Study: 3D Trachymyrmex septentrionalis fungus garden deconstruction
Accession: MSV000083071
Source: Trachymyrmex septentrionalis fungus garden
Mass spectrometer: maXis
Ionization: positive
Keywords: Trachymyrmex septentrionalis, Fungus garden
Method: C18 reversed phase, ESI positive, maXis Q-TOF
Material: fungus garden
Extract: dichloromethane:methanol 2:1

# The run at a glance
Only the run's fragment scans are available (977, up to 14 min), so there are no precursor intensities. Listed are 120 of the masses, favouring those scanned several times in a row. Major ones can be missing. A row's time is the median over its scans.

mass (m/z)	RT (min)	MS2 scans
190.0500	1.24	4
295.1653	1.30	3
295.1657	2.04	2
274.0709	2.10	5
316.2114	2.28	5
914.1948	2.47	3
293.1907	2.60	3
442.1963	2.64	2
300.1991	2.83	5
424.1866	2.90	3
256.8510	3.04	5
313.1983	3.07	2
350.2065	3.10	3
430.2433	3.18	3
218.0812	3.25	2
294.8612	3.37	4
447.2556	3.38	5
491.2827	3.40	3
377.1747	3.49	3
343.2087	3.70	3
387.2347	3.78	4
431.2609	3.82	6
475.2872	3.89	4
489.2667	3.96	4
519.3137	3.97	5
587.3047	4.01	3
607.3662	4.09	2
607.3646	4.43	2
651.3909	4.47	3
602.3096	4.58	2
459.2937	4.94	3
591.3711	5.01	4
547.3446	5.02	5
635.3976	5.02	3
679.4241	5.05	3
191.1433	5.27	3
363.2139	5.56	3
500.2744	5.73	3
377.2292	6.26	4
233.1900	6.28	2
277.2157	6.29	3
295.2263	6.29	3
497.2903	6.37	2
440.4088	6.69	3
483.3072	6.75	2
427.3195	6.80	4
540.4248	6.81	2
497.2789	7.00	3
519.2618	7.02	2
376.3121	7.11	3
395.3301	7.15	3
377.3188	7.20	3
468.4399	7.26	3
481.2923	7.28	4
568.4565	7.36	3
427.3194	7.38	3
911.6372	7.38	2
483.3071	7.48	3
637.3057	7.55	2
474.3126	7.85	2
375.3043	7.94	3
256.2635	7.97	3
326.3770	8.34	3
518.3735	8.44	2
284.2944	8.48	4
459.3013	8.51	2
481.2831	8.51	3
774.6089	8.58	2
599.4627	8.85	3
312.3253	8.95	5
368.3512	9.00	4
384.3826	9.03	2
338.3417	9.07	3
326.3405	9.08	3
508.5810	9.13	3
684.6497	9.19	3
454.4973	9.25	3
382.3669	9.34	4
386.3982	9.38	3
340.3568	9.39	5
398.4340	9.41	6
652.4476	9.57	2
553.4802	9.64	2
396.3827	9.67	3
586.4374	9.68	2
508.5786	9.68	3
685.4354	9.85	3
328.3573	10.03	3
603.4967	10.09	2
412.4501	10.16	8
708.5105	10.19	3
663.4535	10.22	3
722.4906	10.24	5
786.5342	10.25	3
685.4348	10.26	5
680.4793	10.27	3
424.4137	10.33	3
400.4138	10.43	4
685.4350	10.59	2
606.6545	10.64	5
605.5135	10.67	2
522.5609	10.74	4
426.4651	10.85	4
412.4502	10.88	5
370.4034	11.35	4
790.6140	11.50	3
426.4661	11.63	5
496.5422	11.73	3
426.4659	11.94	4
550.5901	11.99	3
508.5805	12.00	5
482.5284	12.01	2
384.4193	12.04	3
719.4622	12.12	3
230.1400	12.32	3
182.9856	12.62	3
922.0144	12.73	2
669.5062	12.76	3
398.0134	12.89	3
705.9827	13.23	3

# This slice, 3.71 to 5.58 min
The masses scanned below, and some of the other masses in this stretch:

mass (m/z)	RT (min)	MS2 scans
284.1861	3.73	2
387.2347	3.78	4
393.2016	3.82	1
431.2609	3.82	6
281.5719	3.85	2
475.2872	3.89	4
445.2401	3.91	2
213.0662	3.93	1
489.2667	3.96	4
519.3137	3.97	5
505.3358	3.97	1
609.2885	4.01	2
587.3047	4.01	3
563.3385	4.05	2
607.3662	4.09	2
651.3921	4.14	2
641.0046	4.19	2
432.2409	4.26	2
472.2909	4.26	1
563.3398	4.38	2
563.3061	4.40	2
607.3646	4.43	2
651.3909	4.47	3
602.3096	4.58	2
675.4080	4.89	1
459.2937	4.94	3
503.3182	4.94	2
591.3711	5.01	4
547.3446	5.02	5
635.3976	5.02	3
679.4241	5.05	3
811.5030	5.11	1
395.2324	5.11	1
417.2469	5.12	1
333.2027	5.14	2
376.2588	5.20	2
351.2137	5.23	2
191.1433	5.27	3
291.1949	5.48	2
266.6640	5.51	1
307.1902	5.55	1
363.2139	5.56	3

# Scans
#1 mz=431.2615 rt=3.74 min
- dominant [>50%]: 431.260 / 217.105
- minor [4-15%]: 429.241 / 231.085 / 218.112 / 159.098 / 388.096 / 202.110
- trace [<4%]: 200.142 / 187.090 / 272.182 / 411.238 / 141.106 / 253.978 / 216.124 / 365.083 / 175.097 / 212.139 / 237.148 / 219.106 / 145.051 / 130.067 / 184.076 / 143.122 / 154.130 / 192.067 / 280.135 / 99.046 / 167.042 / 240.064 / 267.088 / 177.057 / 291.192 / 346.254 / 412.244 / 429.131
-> Ion C20H40NaO8+, likely [M+Na]+ of C20H40O8; structure open. A better scan would help confirm this.
Fragment ions: 217.105 C8H18NaO5+; 231.085 C8H16NaO6+; 431.260 precursor

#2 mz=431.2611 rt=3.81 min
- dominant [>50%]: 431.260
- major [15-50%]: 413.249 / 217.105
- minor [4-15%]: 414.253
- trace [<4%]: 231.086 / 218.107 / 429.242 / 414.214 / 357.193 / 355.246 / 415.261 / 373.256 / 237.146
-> Best ion formula, uncertain: C20H40NaO8+. A better scan would help confirm this.

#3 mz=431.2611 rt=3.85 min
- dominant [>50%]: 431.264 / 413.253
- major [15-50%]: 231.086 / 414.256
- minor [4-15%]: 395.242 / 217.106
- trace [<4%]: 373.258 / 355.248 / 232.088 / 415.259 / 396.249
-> Ion C20H40NaO8+, likely [M+Na]+ of C20H40O8; structure open. A better scan would help confirm this.
Fragment ions: 217.106 C8H18NaO5+; 413.253 C20H38NaO7+ (H2O lost); 431.264 precursor

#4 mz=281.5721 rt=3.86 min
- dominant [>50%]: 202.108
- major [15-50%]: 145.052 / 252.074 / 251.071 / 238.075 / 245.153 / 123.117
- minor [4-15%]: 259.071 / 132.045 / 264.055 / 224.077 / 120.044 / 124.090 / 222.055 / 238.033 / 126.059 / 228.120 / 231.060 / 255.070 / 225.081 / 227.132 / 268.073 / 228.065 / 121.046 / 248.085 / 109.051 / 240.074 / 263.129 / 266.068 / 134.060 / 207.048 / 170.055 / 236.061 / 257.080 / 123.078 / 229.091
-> Not annotated.

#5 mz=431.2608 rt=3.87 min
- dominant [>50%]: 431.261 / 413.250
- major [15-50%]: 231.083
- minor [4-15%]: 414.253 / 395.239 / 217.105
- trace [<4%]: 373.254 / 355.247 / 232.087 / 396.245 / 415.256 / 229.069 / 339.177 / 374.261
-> Ion C20H40NaO8+, likely [M+Na]+ of C20H40O8; structure open. A better scan would help confirm this.
Fragment ions: 217.105 C8H18NaO5+; 231.083 C8H16NaO6+; 413.250 C20H38NaO7+ (H2O lost); 431.261 precursor

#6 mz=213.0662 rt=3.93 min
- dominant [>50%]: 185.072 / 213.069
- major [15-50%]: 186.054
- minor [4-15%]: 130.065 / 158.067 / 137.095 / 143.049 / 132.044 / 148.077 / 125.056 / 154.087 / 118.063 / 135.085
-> Losses from the precursor: CO to 185.072. Fragments with one fitting formula: 130.065 C9H8N+.

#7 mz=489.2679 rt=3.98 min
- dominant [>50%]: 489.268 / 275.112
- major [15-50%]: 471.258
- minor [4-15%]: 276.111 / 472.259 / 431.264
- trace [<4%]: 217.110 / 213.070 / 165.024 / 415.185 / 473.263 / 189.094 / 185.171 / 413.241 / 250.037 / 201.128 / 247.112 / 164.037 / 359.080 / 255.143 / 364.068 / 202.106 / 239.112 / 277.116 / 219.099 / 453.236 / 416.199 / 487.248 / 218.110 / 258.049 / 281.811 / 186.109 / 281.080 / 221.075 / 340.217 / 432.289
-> Best ion formula, uncertain: C22H42NaO10+.
Fragment ions: 275.112 C10H20NaO7+; 471.258 C22H40NaO9+ (H2O lost); 489.268 precursor

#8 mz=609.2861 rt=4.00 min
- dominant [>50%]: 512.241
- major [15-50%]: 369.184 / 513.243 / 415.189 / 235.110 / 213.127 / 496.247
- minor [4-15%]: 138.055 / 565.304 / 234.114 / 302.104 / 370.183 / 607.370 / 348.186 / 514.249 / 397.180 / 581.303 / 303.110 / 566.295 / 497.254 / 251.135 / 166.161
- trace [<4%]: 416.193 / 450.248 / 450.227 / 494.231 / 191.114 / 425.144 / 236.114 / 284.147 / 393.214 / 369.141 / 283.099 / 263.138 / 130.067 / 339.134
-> Ion C30H42N4NaO8+, likely [M+Na]+ of C30H42N4O8; structure open. A better scan would help confirm this.
Fragment ions: 138.055 C7H8NO2+; 166.161 C11H20N+; 234.114 C13H16NO3+; 251.135 C8H19N4O5+; 302.104 C16H16NO5+; 565.304 C29H42N4NaO6+ (CO2 lost)

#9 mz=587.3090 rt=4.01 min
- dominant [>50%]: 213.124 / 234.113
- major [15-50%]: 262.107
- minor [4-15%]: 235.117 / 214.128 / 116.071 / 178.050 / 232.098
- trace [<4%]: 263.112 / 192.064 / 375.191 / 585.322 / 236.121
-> Comes out with scan 8, and the two masses fit one molecule, C30H42N4O8, as [M+Na]+ there and [M+H]+ here. The ion is then C30H43N4O8+.
Fragment ions: 116.071 C5H10NO2+; 178.050 C9H8NO3+; 213.124 C10H17N2O3+; 232.098 C13H14NO3+; 234.113 C13H16NO3+; 262.107 C14H16NO4+

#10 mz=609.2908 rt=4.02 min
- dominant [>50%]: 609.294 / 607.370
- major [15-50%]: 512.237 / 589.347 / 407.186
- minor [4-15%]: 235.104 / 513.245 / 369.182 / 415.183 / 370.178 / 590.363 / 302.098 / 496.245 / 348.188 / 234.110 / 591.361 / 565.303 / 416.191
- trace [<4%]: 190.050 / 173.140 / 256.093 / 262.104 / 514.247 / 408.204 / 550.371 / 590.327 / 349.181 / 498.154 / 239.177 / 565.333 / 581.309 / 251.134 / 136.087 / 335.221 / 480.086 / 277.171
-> Best ion formula, uncertain: C30H42N4NaO8+. A better scan would help confirm this.

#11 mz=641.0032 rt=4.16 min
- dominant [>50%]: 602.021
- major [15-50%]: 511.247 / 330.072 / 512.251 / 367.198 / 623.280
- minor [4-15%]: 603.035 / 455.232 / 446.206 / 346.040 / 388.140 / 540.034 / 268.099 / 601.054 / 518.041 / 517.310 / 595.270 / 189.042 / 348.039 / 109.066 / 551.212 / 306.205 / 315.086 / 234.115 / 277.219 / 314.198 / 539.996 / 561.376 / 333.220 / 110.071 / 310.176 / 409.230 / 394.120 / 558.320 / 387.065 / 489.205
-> Fragments with one fitting formula: 110.071 C5H8N3+, 109.066 C7H9O+.

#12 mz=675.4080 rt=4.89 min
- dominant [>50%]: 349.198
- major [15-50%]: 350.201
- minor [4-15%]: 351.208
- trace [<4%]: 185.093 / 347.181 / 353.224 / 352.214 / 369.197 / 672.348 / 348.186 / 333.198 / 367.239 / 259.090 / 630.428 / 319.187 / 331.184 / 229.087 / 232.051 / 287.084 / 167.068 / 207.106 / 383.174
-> Best ion formula, uncertain: C36H60NaO10+.

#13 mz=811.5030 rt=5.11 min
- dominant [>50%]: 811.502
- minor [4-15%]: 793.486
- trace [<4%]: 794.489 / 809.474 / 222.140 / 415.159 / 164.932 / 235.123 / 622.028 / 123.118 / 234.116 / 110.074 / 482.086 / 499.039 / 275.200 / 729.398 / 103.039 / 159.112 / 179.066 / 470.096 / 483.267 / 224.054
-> Fragments with one fitting formula: 123.118 C9H15+, 103.039 C4H7O3+.

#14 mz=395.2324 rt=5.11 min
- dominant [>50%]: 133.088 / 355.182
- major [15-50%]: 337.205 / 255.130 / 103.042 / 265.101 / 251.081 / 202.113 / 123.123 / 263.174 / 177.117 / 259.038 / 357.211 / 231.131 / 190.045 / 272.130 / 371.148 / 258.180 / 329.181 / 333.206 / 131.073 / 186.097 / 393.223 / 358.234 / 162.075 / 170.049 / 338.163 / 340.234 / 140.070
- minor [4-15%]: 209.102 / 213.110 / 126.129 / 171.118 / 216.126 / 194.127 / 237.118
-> Best ion formula, uncertain: C24H31N2O3+. Some main peaks are unassigned, so the spectrum may be mixed.

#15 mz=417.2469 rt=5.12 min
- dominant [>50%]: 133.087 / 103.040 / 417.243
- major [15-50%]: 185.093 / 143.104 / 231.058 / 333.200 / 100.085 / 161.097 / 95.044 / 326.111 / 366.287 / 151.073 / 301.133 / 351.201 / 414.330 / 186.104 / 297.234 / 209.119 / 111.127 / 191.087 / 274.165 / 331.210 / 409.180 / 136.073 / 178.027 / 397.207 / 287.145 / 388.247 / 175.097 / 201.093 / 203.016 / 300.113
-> Fragments with one fitting formula: 133.087 C6H13O3+, 103.040 C4H7O3+. Commonly read as 133.087 (polyethylene glycol unit), though other structures fit.

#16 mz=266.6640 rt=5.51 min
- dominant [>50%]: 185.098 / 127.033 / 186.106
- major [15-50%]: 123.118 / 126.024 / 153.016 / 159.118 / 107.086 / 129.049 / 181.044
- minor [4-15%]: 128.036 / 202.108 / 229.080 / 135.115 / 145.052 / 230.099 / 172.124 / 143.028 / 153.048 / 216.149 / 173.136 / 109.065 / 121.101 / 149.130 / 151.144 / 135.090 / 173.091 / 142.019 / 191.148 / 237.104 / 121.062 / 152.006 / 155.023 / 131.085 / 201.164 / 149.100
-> Unassigned.

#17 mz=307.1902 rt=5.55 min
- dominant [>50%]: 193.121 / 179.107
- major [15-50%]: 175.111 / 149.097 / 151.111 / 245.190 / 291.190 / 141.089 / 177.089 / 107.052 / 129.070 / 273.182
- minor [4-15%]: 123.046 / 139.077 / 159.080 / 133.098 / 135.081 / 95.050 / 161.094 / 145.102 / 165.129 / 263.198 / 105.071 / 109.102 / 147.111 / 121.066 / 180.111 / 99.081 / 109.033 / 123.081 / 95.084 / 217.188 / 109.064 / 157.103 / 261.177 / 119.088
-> Ion formula C18H27O4+; adduct and structure open.
Fragment ions: 95.050 C6H7O+; 99.081 C6H11O+; 105.071 C8H9+; 109.064 C7H9O+ (C11H18O3 lost); 109.102 C8H13+ (C10H14O4 lost); 121.066 C8H9O+ (C10H18O3 lost); 123.081 C8H11O+ (C10H16O3 lost); 129.070 C10H9+ (C8H18O4 lost); 135.081 C9H11O+ (C9H16O3 lost); 139.077 C8H11O2+ (C10H16O2 lost); 145.102 C11H13+ (C7H14O4 lost); 149.097 C10H13O+ (C8H14O3 lost); 151.111 C10H15O+ (C8H12O3 lost); 159.080 C11H11O+ (C7H16O3 lost); 165.129 C11H17O+ (C7H10O3 lost); 175.111 C12H15O+ (C6H12O3 lost); 179.107 C11H15O2+ (C7H12O2 lost); 245.190 C17H25O+ (CH2O3 lost)

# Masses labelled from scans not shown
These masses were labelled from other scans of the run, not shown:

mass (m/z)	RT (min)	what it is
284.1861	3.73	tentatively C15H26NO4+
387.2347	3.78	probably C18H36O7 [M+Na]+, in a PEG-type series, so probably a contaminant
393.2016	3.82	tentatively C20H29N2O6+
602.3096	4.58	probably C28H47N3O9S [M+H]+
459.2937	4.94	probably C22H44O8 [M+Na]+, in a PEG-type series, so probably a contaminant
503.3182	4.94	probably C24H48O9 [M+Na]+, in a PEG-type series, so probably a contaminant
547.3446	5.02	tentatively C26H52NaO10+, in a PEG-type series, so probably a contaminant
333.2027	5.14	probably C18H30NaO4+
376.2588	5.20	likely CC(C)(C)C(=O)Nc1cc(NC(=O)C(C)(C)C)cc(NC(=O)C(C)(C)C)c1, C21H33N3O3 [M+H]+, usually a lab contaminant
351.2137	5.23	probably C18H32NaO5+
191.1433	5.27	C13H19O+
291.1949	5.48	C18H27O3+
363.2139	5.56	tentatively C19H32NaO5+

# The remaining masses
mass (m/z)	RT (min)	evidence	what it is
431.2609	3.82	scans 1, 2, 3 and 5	probably C20H40O8 [M+Na]+, in a PEG-type series, so probably a contaminant
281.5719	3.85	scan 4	unassigned
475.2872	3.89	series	likely an ethoxylated polymer, one of a series with steps of C2H4O
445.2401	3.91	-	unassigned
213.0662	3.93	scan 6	unassigned
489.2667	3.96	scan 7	tentatively C22H42NaO10+
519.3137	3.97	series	likely an ethoxylated polymer, one of a series with steps of C2H4O
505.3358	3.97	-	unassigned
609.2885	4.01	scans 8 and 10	probably C30H42N4O8 [M+Na]+
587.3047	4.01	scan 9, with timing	probably [M+H]+ of the molecule that gives 609.2885 (C30H42N4O8)
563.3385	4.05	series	likely an ethoxylated polymer, one of a series with steps of C2H4O
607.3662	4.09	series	likely an ethoxylated polymer, one of a series with steps of C2H4O
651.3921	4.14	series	likely an ethoxylated polymer, one of a series with steps of C2H4O
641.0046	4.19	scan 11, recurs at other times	unassigned (perhaps background, or a peak's tail)
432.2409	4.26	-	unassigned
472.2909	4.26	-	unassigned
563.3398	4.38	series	likely an ethoxylated polymer, one of a series with steps of C2H4O
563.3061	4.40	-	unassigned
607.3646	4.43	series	likely an ethoxylated polymer, one of a series with steps of C2H4O
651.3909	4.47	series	likely an ethoxylated polymer, one of a series with steps of C2H4O
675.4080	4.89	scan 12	tentatively C36H60NaO10+
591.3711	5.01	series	likely an ethoxylated polymer, one of a series with steps of C2H4O
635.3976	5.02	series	likely an ethoxylated polymer, one of a series with steps of C2H4O
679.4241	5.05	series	likely an ethoxylated polymer, one of a series with steps of C2H4O
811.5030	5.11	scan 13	unassigned
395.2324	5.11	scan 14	tentatively C24H31N2O3+ (the spectrum may be mixed)
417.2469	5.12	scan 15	unassigned
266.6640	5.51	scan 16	unassigned
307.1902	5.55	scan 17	C18H27O4+

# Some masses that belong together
- At 4.01 min, 2 masses probably come from one molecule, C30H42N4O8: 609.2885 [M+Na]+ and 587.3047 [M+H]+.